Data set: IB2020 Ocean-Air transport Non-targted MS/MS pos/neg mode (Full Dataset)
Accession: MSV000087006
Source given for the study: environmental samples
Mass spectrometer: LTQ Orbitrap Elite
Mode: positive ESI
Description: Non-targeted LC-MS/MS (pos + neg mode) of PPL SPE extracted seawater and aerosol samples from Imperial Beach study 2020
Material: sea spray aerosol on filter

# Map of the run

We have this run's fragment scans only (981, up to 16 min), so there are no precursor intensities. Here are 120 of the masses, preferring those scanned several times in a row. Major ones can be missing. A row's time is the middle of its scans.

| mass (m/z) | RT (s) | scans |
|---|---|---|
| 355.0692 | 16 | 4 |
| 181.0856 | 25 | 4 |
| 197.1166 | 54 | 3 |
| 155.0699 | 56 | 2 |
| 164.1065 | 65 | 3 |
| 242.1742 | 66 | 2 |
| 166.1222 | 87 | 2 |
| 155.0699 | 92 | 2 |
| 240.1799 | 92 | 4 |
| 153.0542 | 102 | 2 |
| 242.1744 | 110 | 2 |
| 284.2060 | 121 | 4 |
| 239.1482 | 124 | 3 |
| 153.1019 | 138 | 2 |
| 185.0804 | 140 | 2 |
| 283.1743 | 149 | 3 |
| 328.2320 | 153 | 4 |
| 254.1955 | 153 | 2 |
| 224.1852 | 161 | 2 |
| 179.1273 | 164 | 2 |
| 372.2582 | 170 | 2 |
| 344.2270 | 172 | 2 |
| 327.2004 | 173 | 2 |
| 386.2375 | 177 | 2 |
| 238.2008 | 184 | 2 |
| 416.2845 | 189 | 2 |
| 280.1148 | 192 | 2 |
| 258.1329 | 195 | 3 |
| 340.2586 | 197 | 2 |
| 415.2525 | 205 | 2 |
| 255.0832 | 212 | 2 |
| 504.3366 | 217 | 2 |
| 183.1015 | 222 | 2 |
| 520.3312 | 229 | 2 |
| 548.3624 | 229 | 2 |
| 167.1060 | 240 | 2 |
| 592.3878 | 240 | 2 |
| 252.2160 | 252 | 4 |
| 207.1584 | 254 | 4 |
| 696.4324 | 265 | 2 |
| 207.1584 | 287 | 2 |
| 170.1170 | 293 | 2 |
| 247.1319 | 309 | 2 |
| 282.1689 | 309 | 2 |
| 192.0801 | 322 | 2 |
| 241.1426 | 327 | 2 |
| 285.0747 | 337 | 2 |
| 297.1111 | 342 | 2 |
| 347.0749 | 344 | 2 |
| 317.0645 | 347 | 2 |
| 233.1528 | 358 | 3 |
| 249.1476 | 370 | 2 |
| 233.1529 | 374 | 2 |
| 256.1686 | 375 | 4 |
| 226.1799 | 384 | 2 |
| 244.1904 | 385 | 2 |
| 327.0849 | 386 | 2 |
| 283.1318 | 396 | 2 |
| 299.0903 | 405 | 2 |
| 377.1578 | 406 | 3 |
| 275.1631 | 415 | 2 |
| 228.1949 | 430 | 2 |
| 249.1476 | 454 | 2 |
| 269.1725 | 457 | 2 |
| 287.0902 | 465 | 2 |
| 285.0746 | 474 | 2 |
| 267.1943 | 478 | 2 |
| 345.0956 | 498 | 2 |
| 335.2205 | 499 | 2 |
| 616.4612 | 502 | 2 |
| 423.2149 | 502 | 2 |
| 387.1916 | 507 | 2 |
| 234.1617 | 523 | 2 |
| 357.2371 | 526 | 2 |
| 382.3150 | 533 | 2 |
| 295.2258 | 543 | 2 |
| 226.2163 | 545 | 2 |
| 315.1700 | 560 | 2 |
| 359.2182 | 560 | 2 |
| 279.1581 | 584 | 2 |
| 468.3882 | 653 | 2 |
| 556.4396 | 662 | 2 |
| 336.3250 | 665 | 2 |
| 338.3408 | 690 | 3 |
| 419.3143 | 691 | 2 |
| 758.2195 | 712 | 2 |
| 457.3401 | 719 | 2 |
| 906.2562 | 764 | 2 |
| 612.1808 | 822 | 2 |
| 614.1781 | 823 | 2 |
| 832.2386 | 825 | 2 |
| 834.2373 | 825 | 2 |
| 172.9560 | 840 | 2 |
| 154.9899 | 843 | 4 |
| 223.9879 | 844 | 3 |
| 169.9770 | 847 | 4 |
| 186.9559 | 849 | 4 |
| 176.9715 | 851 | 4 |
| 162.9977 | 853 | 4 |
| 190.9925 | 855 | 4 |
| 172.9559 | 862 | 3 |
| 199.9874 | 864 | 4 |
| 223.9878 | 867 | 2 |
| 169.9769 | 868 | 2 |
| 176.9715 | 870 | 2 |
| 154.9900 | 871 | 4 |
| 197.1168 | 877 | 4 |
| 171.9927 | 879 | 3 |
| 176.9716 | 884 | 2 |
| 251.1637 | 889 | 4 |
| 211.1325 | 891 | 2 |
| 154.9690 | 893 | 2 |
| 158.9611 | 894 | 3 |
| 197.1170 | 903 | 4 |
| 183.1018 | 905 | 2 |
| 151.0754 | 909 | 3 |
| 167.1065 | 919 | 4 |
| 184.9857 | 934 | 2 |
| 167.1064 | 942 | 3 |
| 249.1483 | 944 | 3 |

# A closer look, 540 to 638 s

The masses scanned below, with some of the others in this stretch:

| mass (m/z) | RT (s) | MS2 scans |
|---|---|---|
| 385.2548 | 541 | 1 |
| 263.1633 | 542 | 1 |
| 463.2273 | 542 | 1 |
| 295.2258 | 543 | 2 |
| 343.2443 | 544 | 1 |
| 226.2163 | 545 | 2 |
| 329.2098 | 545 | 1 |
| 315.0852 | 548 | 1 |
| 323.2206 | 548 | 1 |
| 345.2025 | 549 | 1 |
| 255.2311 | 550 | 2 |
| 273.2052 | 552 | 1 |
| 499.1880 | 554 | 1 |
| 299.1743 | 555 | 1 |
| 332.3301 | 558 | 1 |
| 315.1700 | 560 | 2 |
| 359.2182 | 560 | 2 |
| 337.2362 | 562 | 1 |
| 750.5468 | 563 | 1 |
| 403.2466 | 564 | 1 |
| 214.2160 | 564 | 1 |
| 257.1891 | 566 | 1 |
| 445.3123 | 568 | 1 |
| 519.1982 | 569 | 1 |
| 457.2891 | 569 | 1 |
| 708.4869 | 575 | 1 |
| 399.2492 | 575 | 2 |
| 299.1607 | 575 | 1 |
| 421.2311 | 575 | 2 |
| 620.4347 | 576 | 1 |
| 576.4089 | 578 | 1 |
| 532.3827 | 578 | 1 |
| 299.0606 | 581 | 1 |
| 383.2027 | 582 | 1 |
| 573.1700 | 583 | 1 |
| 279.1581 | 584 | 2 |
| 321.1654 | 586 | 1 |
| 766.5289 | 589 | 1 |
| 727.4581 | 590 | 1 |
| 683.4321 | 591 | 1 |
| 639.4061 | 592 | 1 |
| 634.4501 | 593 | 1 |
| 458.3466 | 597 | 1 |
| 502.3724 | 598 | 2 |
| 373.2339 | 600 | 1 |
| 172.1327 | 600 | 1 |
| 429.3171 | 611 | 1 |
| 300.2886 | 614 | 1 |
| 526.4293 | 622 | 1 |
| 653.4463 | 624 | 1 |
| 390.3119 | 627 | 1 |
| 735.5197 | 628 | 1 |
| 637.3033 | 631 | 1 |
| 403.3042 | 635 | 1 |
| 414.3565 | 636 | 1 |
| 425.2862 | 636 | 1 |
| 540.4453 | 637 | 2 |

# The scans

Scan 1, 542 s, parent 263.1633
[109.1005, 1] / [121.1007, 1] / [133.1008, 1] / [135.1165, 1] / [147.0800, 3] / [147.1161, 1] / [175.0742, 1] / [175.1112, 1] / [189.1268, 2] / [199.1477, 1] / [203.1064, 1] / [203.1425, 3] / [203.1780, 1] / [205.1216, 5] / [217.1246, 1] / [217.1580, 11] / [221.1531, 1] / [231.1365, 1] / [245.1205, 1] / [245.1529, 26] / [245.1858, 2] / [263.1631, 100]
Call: Composition C16H23O3+; not identified further. Confidence 1.00.
Assigned peaks:
  m/z 263.1631 C16H23O3+ (precursor)
  m/z 245.1529 C16H21O2+
  m/z 221.1531 C14H21O2+
  m/z 217.1580 C15H21O+
  m/z 205.1216 C13H17O2+
  m/z 203.1425 C14H19O+
  m/z 189.1268 C13H17O+
  m/z 147.0800 C10H11O+

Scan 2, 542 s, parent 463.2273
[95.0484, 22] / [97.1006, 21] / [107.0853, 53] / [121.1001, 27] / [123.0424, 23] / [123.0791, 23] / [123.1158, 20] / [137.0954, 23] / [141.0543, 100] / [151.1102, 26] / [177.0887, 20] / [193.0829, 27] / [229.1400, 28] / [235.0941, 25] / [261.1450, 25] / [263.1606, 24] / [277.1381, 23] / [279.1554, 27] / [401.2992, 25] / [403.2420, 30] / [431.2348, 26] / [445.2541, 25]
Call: Low-mass fragments fit 141.0543 C7H9O3+, 137.0954 C9H13O+, 107.0853 C8H11+, 97.1006 C7H13+, 95.0484 C6H7O+.

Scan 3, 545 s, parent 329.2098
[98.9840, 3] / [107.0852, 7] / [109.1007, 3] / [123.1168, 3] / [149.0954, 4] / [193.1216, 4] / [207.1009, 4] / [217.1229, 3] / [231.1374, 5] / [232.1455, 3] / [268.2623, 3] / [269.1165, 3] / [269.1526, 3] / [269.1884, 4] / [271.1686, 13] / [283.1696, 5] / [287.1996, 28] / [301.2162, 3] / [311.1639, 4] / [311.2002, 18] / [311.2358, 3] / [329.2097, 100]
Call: Composition C21H29O3+; not identified further. Confidence 0.99.
Assigned peaks:
  m/z 329.2097 C21H29O3+ (precursor)
  m/z 311.2002 C21H27O2+
  m/z 287.1996 C19H27O2+
  m/z 271.1686 C18H23O2+
  m/z 269.1884 C19H25O+
  m/z 269.1526 C18H21O2+
  m/z 232.1455 C15H20O2+•
  m/z 231.1374 C15H19O2+
  m/z 207.1009 C12H15O3+
  m/z 193.1216 C12H17O2+
  m/z 149.0954 C10H13O+
  m/z 123.1168 C9H15+
  m/z 109.1007 C8H13+
  m/z 107.0852 C8H11+

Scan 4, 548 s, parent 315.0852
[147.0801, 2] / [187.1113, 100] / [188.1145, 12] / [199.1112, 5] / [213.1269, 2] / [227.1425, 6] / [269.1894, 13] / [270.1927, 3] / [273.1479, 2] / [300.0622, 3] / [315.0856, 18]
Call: Ranked ion formulas (unconfirmed): C17H15O6+ 0.96. The first would be C17H14O6 as [M+H]+.

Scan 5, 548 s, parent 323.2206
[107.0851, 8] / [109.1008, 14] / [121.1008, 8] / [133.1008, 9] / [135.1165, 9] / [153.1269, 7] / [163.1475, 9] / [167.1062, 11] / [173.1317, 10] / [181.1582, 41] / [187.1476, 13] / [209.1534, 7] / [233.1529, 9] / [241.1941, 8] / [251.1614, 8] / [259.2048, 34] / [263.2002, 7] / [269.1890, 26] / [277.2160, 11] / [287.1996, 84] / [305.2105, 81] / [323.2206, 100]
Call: Composition C19H31O4+; not identified further. Confidence 0.99.
Assigned peaks:
  m/z 323.2206 C19H31O4+ (precursor)
  m/z 305.2105 C19H29O3+
  m/z 287.1996 C19H27O2+
  m/z 277.2160 C18H29O2+
  m/z 269.1890 C19H25O+
  m/z 263.2002 C17H27O2+
  m/z 259.2048 C18H27O+
  m/z 241.1941 C18H25+
  m/z 233.1529 C15H21O2+
  m/z 209.1534 C13H21O2+
  m/z 187.1476 C14H19+
  m/z 181.1582 C12H21O+
  m/z 173.1317 C13H17+
  m/z 167.1062 C10H15O2+
  m/z 163.1475 C12H19+
  m/z 153.1269 C10H17O+
  m/z 135.1165 C10H15+
  m/z 133.1008 C10H13+
  m/z 121.1008 C9H13+
  m/z 109.1008 C8H13+
  m/z 107.0851 C8H11+

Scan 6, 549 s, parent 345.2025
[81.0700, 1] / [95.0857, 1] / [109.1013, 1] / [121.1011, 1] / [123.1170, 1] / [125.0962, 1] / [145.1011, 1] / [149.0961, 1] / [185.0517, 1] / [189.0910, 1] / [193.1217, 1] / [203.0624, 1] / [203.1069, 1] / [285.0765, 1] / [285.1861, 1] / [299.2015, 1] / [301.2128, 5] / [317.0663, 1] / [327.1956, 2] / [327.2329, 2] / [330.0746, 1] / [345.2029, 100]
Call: C19H30NaO4+; most likely C19H30O4 as [M+Na]+. No structure assigned. This scan alone may not settle the call. Confidence 0.72.
Assigned peaks:
  m/z 345.2029 C19H30NaO4+ (precursor)
  m/z 301.2128 C18H30NaO2+
  m/z 193.1217 C12H17O2+
  m/z 189.0910 C12H13O2+
  m/z 149.0961 C10H13O+
  m/z 145.1011 C11H13+
  m/z 125.0962 C8H13O+
  m/z 123.1170 C9H15+
  m/z 121.1011 C9H13+
  m/z 109.1013 C8H13+
  m/z 95.0857 C7H11+
  m/z 81.0700 C6H9+

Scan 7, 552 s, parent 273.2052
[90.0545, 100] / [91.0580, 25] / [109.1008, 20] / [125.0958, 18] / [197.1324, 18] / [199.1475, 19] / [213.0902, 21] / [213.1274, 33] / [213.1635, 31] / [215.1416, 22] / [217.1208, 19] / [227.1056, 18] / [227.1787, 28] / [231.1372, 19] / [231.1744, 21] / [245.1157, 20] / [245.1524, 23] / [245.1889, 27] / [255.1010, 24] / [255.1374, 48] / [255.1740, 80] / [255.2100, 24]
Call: Low-mass fragments fit 125.0958 C8H13O+, 109.1008 C8H13+.

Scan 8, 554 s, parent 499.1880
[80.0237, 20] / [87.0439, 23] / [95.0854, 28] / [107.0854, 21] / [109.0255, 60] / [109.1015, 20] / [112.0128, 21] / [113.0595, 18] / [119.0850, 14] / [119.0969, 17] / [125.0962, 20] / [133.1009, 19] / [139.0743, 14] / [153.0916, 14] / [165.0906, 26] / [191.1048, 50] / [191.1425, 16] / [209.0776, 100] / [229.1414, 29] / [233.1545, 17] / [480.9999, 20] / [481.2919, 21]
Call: Low-mass fragments fit 165.0906 C10H13O2+, 133.1009 C10H13+, 119.0850 C9H11+, 113.0595 C6H9O2+, 107.0854 C8H11+, 95.0854 C7H11+, 87.0439 C4H7O2+, 80.0237 C3H2N3+.

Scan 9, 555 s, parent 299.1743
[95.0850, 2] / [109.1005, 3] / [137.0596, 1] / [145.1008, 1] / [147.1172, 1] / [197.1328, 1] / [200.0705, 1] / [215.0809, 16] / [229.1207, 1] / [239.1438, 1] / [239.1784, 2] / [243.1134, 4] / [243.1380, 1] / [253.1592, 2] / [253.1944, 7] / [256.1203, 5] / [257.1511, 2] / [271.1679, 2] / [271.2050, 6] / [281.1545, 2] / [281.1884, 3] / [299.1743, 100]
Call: Composition C18H23N2O2+; not identified further.

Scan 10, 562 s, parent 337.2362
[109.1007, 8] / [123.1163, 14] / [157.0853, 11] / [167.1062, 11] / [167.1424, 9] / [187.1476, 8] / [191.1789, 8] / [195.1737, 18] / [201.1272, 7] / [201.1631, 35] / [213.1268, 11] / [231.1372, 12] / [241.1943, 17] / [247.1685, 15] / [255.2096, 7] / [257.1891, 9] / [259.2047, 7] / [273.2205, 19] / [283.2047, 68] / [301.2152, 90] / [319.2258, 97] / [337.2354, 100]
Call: Composition C20H33O4+; not identified further. Confidence 1.00.
Assigned peaks:
  m/z 337.2354 C20H33O4+ (precursor)
  m/z 319.2258 C20H31O3+
  m/z 301.2152 C20H29O2+
  m/z 283.2047 C20H27O+
  m/z 273.2205 C19H29O+
  m/z 259.2047 C18H27O+
  m/z 257.1891 C18H25O+
  m/z 255.2096 C19H27+
  m/z 247.1685 C16H23O2+
  m/z 241.1943 C18H25+
  m/z 201.1631 C15H21+
  m/z 195.1737 C13H23O+
  m/z 191.1789 C14H23+
  m/z 187.1476 C14H19+
  m/z 167.1424 C11H19O+
  m/z 167.1062 C10H15O2+
  m/z 157.0853 C8H13O3+
  m/z 123.1163 C9H15+
  m/z 109.1007 C8H13+

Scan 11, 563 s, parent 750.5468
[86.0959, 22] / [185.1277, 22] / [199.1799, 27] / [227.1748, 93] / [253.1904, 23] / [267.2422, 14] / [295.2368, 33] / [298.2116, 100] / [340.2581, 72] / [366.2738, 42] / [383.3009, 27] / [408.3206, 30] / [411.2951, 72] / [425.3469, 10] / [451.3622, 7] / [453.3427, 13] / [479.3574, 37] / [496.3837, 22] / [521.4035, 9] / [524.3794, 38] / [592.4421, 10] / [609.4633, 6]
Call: C39H72N7O7+; most likely C39H71N7O7 as [M+H]+. No structure assigned. Confidence 0.97.
Assigned peaks:
  m/z 592.4421 C32H58N5O5+
  m/z 524.3794 C27H50N5O5+
  m/z 521.4035 C29H53N4O4+
  m/z 496.3837 C26H50N5O4+
  m/z 479.3574 C26H47N4O4+
  m/z 453.3427 C24H45N4O4+
  m/z 425.3469 C23H45N4O3+
  m/z 411.2951 C21H39N4O4+
  m/z 408.3206 C23H42N3O3+
  m/z 383.3009 C20H39N4O3+
  m/z 366.2738 C20H36N3O3+
  m/z 340.2581 C18H34N3O3+
  m/z 298.2116 C15H28N3O3+
  m/z 295.2368 C17H31N2O2+
  m/z 267.2422 C16H31N2O+
  m/z 253.1904 C14H25N2O2+
  m/z 227.1748 C12H23N2O2+
  m/z 199.1799 C11H23N2O+
  m/z 185.1277 C9H17N2O2+
  m/z 86.0959 C5H12N+
Chance of each structure for C39H71N7O7 [M+H]+:
  CC(C)CC1NC(=O)C(C)NC(=O)C(CC(C)C)NC(=O)C(CC(C)C)NC(=O)C(CC(C)C)NC(=O)C(CC(C)C)NC(=O)C(CC(C)C)NC1=O (in silico), p=0.13
  not listed, p=0.87

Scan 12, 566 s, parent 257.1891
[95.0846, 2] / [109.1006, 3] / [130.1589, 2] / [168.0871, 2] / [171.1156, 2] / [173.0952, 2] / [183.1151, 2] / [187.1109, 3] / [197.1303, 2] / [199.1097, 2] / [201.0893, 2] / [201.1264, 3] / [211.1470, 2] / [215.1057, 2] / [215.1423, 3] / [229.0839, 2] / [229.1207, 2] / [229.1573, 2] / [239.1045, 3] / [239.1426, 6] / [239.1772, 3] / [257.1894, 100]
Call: Composition C18H25O+; not identified further. This scan alone may not settle the call. Confidence 0.96.
Assigned peaks:
  m/z 257.1894 C18H25O+ (precursor)
  m/z 229.1573 C16H21O+
  m/z 215.1423 C15H19O+
  m/z 211.1470 C16H19+
  m/z 201.1264 C14H17O+
  m/z 187.1109 C13H15O+
  m/z 173.0952 C12H13O+
  m/z 171.1156 C13H15+
  m/z 109.1006 C8H13+
  m/z 95.0846 C7H11+

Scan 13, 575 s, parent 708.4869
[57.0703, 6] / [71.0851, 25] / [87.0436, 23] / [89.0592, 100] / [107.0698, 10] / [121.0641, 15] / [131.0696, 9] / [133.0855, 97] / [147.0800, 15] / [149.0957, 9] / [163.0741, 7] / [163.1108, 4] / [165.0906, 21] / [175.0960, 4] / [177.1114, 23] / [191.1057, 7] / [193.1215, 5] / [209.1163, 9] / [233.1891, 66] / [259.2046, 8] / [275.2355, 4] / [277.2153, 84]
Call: C36H70NO12+; most likely C36H66O12 as [M+NH4]+. No structure assigned. Confidence 0.87.
Assigned peaks:
  m/z 277.2153 C18H29O2+
  m/z 259.2046 C18H27O+
  m/z 233.1891 C16H25O+
  m/z 209.1163 C12H17O3+
  m/z 193.1215 C12H17O2+
  m/z 191.1057 C12H15O2+
  m/z 177.1114 C8H17O4+
  m/z 165.0906 C10H13O2+
  m/z 163.1108 C11H15O+
  m/z 163.0741 C10H11O2+
  m/z 149.0957 C10H13O+
  m/z 147.0800 C10H11O+
  m/z 133.0855 C6H13O3+
  m/z 131.0696 C6H11O3+
  m/z 121.0641 C8H9O+
  m/z 107.0698 C4H11O3+
  m/z 89.0592 C4H9O2+
  m/z 87.0436 C4H7O2+
  m/z 71.0851 C5H11+
  m/z 57.0703 C4H9+
Chance of each structure for C36H66O12 [M+NH4]+:
  Octoxynol-11, CC(C)(C)CC(C)(C)c1ccc(OCCOCCOCCOCCOCCOCCOCCOCCOCCOCCOCCO)cc1, p=0.44
  CCCCCCCCc1ccc(OCCOCCOCCOCCOCCOCCOCCOCCOCCOCCOCCO)cc1, p=0.20
  not listed, p=0.36

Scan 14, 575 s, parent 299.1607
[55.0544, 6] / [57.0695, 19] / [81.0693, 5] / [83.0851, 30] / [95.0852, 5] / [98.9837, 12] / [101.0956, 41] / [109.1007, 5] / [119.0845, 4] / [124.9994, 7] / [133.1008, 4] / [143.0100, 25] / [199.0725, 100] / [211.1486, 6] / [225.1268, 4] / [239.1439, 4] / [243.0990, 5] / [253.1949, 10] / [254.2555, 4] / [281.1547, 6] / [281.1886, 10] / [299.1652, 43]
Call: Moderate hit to Bis(2-butoxyethyl) hydrogen phosphate, CCCCOCCOP(=O)(O)OCCOCCCC; C12H27O6P as [M+H]+. The formula is firmer than the structure.
Assigned peaks:
  m/z 243.0990 C8H20O6P+
  m/z 199.0725 C6H16O5P+
  m/z 143.0100 C2H8O5P+
  m/z 101.0956 C6H13O+
  m/z 98.9837 H4O4P+
  m/z 83.0851 C6H11+
  m/z 57.0695 C4H9+
  m/z 55.0544 C4H7+

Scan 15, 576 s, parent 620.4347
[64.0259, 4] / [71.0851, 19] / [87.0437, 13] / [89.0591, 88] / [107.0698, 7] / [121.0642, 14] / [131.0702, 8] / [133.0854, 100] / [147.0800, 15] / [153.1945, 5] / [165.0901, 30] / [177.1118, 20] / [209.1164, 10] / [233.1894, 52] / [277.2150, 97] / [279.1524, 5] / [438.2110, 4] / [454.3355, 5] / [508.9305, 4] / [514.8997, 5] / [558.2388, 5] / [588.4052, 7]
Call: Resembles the [M+NH4]+ spectrum of Nonoxynol-9 (CCCCCCCCCc1ccc(OCCOCCOCCOCCOCCOCCOCCOCCOCCO)cc1, m/z 634.4525); the precursor differs by -CH2. So [M+NH4]+ of C32H58O10. Probably one CH2 fewer (demethylated form or lower homolog); the site is not known. The scaffold is a hypothesis.
Assigned peaks:
  m/z 277.2150 C18H29O2+
  m/z 233.1894 C16H25O+
  m/z 209.1164 C12H17O3+
  m/z 177.1118 C8H17O4+
  m/z 165.0901 C10H13O2+
  m/z 147.0800 C10H11O+
  m/z 133.0854 C6H13O3+
  m/z 131.0702 C6H11O3+
  m/z 121.0642 C8H9O+
  m/z 107.0698 C4H11O3+
  m/z 89.0591 C4H9O2+
  m/z 87.0437 C4H7O2+
  m/z 71.0851 C5H11+

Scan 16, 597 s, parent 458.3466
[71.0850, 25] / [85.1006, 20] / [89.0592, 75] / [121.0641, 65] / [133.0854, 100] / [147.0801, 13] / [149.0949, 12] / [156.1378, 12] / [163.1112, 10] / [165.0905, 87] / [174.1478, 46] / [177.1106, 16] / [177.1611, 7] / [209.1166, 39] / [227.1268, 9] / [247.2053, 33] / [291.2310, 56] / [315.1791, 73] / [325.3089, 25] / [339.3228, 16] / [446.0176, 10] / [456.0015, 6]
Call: Composition C25H48NO6+; not identified further. Confidence 1.00. Likely class: Benzene and substituted derivatives.
Assigned peaks:
  m/z 325.3089 C21H41O2+
  m/z 315.1791 C16H27O6+
  m/z 247.2053 C17H27O+
  m/z 227.1268 C12H19O4+
  m/z 209.1166 C12H17O3+
  m/z 174.1478 C9H20NO2+
  m/z 165.0905 C10H13O2+
  m/z 163.1112 C11H15O+
  m/z 156.1378 C9H18NO+
  m/z 149.0949 C10H13O+
  m/z 147.0801 C10H11O+
  m/z 121.0641 C8H9O+
  m/z 85.1006 C6H13+
  m/z 71.0850 C5H11+

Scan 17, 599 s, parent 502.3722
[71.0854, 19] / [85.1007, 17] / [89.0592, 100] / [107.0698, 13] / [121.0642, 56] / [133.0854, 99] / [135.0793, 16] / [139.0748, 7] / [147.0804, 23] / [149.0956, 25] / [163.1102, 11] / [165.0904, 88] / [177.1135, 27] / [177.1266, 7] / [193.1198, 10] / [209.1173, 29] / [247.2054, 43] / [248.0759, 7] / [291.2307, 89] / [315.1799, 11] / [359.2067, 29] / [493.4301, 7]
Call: Composition C27H52NO7+; not identified further. Confidence 1.00. Likely class: Benzene and substituted derivatives.
Assigned peaks:
  m/z 315.1799 C16H27O6+
  m/z 248.0759 C9H14NO7+
  m/z 247.2054 C17H27O+
  m/z 209.1173 C12H17O3+
  m/z 177.1266 C12H17O+
  m/z 165.0904 C10H13O2+
  m/z 163.1102 C11H15O+
  m/z 149.0956 C10H13O+
  m/z 147.0804 C10H11O+
  m/z 139.0748 C8H11O2+
  m/z 135.0793 C9H11O+
  m/z 121.0642 C8H9O+
  m/z 107.0698 C4H11O3+
  m/z 85.1007 C6H13+
  m/z 71.0854 C5H11+

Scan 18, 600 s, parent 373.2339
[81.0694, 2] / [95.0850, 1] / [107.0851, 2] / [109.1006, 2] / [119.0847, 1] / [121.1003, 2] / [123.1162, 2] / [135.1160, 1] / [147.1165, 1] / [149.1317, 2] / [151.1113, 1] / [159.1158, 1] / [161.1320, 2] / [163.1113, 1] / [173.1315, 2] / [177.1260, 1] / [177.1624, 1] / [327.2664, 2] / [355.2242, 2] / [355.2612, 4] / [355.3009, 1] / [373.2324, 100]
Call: Tentative composition C21H34NaO4+. This scan alone may not settle the call. Confidence 0.85.
Assigned peaks:
  m/z 373.2324 C21H34NaO4+ (precursor)
  m/z 177.1624 C13H21+
  m/z 177.1260 C12H17O+
  m/z 173.1315 C13H17+
  m/z 163.1113 C11H15O+
  m/z 161.1320 C12H17+
  m/z 159.1158 C12H15+
  m/z 151.1113 C10H15O+
  m/z 149.1317 C11H17+
  m/z 147.1165 C11H15+
  m/z 135.1160 C10H15+
  m/z 123.1162 C9H15+
  m/z 121.1003 C9H13+
  m/z 119.0847 C9H11+
  m/z 109.1006 C8H13+
  m/z 107.0851 C8H11+
  m/z 95.0850 C7H11+
  m/z 81.0694 C6H9+

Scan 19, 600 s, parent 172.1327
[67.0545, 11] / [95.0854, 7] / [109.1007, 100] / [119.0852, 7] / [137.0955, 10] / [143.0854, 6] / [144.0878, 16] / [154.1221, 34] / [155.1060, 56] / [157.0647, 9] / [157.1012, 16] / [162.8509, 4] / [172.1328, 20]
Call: Composition C9H18NO2+; not identified further. Confidence 1.00. Likely class: Lactones.
Assigned peaks:
  m/z 172.1328 C9H18NO2+ (precursor)
  m/z 155.1060 C9H15O2+
  m/z 154.1221 C9H16NO+
  m/z 137.0955 C9H13O+
  m/z 119.0852 C9H11+
  m/z 109.1007 C8H13+
  m/z 95.0854 C7H11+
  m/z 67.0545 C5H7+

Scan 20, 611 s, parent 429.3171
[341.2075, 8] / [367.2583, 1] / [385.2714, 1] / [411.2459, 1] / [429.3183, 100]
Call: Tentative composition C22H46NaO6+. This ion alone may not settle the call.

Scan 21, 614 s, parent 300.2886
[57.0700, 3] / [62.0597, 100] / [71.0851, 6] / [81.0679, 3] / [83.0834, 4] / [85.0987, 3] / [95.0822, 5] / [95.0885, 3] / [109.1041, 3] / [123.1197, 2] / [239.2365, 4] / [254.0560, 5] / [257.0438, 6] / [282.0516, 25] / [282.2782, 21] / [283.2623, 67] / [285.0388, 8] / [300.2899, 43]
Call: Lipid: NAE 16:0 (C18H37NO2, [M+H]+). Branching and the place of the chain on the backbone are not determined.
Assigned peaks:
  m/z 300.2899 C18H38NO2+ (precursor)
  m/z 283.2623 C18H35O2+
  m/z 282.2782 C18H36NO+
  m/z 239.2365 C16H31O+
  m/z 71.0851 C5H11+
  m/z 62.0597 C2H8NO+

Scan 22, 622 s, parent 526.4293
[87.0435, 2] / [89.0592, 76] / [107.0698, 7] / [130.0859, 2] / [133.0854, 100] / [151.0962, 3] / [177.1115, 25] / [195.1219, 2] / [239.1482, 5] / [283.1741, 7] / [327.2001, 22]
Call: C27H60NO8+; most likely C27H56O8 as [M+NH4]+. No structure assigned. Confidence 0.99.
Assigned peaks:
  m/z 327.2001 C14H31O8+
  m/z 283.1741 C12H27O7+
  m/z 239.1482 C10H23O6+
  m/z 107.0698 C4H11O3+
Chance of each structure for C27H56O8 [M+NH4]+:
  CCCCCCCCCCCCCOCCOCCOCCOCCOCCOCCOCCO, p=0.19
  CCCCCCCCCCCC(C)OCCOCCOCCOCCOCCOCCOCCO (in silico), p=0.10
  not listed, p=0.71

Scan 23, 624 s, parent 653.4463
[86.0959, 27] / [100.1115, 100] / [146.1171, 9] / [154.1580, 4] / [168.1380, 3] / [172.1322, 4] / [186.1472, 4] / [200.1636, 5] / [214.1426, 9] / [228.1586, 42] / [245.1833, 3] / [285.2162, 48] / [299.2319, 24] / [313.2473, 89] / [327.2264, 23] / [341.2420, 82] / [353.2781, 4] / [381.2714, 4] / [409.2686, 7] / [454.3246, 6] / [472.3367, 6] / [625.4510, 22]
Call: Tentatively Sporidesmolide II, CCC(C)C1N=C(O)C(C(C)C)OC(=O)C(CC(C)C)N(C)C(=O)C(C(C)C)N=C(O)C(C(C)C)OC(=O)C(CC(C)C)N=C1O or a related isomer (C34H60N4O8, [M+H]+). Confidence 0.50. Likely class: Peptidomimetics.
Assigned peaks:
  m/z 625.4510 C33H61N4O7+
  m/z 472.3367 C24H46N3O6+
  m/z 454.3246 C24H44N3O5+
  m/z 409.2686 C22H37N2O5+
  m/z 341.2420 C18H33N2O4+
  m/z 327.2264 C17H31N2O4+
  m/z 313.2473 C17H33N2O3+
  m/z 299.2319 C16H31N2O3+
  m/z 285.2162 C15H29N2O3+
  m/z 228.1586 C12H22NO3+
  m/z 214.1426 C11H20NO3+
  m/z 200.1636 C11H22NO2+
  m/z 154.1580 C10H20N+
  m/z 146.1171 C7H16NO2+
  m/z 100.1115 C6H14N+
  m/z 86.0959 C5H12N+
Chance of each structure for C34H60N4O8 [M+H]+:
  Sporidesmolide II, CCC(C)C1N=C(O)C(C(C)C)OC(=O)C(CC(C)C)N(C)C(=O)C(C(C)C)N=C(O)C(C(C)C)OC(=O)C(CC(C)C)N=C1O, p=0.32
  CC(C)CC1NC(=O)C(C(C)C)NC(=O)C(C(C)C)OC(=O)C(CC(C)C)N(C)C(=O)C(C(C)C)NC(=O)C(CC(C)C)OC1=O, p=0.22
  not listed, p=0.46

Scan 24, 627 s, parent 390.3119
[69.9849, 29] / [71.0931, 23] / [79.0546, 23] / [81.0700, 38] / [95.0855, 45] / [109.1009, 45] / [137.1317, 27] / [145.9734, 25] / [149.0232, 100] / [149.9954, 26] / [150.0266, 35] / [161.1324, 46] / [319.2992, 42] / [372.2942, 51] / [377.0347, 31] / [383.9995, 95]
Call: Low-mass fragments fit 161.1324 C12H17+, 137.1317 C10H17+, 109.1009 C8H13+, 95.0855 C7H11+, 81.0700 C6H9+.

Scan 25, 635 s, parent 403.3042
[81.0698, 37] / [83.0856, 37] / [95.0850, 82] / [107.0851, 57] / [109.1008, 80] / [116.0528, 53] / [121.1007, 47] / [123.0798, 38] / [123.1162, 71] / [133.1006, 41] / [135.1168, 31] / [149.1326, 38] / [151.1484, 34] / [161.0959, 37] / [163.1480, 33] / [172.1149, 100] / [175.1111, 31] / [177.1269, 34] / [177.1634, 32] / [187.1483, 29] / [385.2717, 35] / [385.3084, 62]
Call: Tentative composition C22H43O6+. This scan alone may not settle the call. Confidence 0.81.
Assigned peaks:
  m/z 187.1483 C14H19+
  m/z 177.1634 C13H21+
  m/z 177.1269 C12H17O+
  m/z 175.1111 C12H15O+
  m/z 163.1480 C12H19+
  m/z 161.0959 C11H13O+
  m/z 151.1484 C11H19+
  m/z 149.1326 C11H17+
  m/z 135.1168 C10H15+
  m/z 133.1006 C10H13+
  m/z 123.1162 C9H15+
  m/z 123.0798 C8H11O+
  m/z 121.1007 C9H13+
  m/z 109.1008 C8H13+
  m/z 107.0851 C8H11+
  m/z 95.0850 C7H11+
  m/z 83.0856 C6H11+
  m/z 81.0698 C6H9+

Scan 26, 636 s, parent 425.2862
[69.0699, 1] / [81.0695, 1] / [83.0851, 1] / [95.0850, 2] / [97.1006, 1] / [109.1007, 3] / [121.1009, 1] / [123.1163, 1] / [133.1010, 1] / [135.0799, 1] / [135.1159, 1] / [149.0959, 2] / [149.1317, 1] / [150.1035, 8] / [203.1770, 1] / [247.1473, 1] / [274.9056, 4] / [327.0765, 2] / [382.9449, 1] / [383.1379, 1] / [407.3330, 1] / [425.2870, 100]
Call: Tentatively Span 40, CCCCCCCCCCCCCCCC(=O)OCC(O)C1OCC(O)C1O or a related isomer (C22H42O6, [M+Na]+). This scan alone may not settle the call. Confidence 0.54.
Assigned peaks:
  m/z 425.2870 C22H42NaO6+ (precursor)
  m/z 150.1035 C10H14O+•
  m/z 149.1317 C11H17+
  m/z 149.0959 C10H13O+
  m/z 135.1159 C10H15+
  m/z 135.0799 C9H11O+
  m/z 133.1010 C10H13+
  m/z 123.1163 C9H15+
  m/z 121.1009 C9H13+
  m/z 109.1007 C8H13+
  m/z 97.1006 C7H13+
  m/z 95.0850 C7H11+
  m/z 83.0851 C6H11+
  m/z 81.0695 C6H9+
  m/z 69.0699 C5H9+

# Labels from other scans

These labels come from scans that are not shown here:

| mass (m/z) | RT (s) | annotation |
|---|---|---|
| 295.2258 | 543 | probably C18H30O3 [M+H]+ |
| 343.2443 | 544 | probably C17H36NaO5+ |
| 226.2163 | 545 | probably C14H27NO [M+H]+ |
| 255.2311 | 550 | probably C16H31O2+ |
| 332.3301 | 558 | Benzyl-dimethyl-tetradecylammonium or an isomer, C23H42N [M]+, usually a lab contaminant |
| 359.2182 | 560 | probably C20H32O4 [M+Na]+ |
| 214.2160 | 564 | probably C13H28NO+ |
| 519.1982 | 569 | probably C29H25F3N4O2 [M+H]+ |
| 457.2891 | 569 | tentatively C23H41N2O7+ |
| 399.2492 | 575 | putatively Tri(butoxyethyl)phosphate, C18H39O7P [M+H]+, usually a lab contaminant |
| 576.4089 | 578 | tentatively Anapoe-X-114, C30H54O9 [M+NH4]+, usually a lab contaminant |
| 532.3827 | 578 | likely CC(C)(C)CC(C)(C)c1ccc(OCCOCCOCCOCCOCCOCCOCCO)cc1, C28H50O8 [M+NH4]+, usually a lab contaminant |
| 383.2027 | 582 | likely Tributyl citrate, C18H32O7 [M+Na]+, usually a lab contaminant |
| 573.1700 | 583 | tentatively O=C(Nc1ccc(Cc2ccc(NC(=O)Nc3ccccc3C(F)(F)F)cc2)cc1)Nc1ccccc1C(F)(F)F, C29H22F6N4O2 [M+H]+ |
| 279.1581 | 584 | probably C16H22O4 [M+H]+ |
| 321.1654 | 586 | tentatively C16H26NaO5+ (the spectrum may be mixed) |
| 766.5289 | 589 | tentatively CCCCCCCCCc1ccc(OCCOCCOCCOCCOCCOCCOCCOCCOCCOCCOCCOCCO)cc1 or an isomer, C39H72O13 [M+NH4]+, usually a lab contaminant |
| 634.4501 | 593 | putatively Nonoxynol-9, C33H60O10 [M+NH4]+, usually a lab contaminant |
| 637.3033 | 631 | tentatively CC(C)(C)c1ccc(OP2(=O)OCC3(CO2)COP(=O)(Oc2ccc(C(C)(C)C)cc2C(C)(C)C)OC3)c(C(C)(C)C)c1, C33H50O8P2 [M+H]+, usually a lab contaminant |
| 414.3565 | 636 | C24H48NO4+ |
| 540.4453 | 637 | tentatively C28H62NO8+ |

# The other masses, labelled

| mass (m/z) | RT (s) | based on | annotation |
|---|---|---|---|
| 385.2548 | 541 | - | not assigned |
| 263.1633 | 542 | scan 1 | C16H23O3+ |
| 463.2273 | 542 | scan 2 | not assigned |
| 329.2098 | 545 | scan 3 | C21H29O3+ |
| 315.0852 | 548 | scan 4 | not assigned |
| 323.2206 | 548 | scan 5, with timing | probably [M+H]+ of the molecule that gives 345.2025 (C19H30O4) |
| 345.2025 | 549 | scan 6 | probably C19H30O4 [M+Na]+ |
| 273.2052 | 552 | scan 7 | not assigned |
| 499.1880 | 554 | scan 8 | not assigned |
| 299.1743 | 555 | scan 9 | probably C18H23N2O2+ |
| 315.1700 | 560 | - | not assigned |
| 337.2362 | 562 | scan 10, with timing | probably [M+H]+ of the molecule that gives 359.2182 (C20H32O4) |
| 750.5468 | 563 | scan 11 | probably C39H71N7O7 [M+H]+ |
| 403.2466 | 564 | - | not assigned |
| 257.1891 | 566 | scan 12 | probably C18H25O+ |
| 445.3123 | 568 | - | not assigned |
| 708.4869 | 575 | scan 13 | probably C36H66O12 [M+NH4]+ |
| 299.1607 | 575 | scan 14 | tentatively Bis(2-butoxyethyl) hydrogen phosphate or an isomer, C12H27O6P [M+H]+, usually a lab contaminant |
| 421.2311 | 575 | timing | probably [M+Na]+ of the molecule that gives 399.2492 (putatively Tri(butoxyethyl)phosphate), usually a lab contaminant |
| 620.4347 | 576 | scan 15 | probably C32H58O10 [M+NH4]+ |
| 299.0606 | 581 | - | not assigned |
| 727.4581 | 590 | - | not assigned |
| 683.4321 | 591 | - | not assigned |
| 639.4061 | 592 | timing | probably [M+Na]+ of the molecule that gives 634.4501 (putatively Nonoxynol-9), usually a lab contaminant |
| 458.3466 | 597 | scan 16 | C25H48NO6+ |
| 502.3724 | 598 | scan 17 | C27H52NO7+ |
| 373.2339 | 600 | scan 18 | tentatively C21H34NaO4+ |
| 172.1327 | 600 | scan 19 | C9H18NO2+ |
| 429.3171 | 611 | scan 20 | tentatively C22H46NaO6+ |
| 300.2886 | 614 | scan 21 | NAE 16:0, C18H37NO2 [M+H]+ |
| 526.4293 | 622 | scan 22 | probably C27H56O8 [M+NH4]+ |
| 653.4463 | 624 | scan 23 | tentatively Sporidesmolide II or an isomer, C34H60N4O8 [M+H]+ |
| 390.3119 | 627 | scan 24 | not assigned |
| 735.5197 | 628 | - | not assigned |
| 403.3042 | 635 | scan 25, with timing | probably [M+H]+ of the molecule that gives 425.2862 (tentatively Span 40 or an isomer), usually a lab contaminant |
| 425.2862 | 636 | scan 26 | tentatively Span 40 or an isomer, C22H42O6 [M+Na]+, usually a lab contaminant |

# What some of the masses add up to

- At 549 s, 2 masses probably come from one molecule, C19H30O4: 345.2025 [M+Na]+ and 323.2206 [M+H]+.
- At 560 s, 2 masses probably come from one molecule, C20H32O4: 359.2182 [M+Na]+ and 337.2362 [M+H]+.
- At 575 s, 2 masses probably come from one molecule, putatively Tri(butoxyethyl)phosphate (C18H39O7P), usually a lab contaminant: 399.2492 [M+H]+ and 421.2311 [M+Na]+.
- At 593 s, 2 masses probably come from one molecule, putatively Nonoxynol-9 (C33H60O10), usually a lab contaminant: 634.4501 [M+NH4]+ and 639.4061 [M+Na]+.
- At 636 s, 2 masses probably come from one molecule, tentatively Span 40 or an isomer (C22H42O6), usually a lab contaminant: 425.2862 [M+Na]+ and 403.3042 [M+H]+.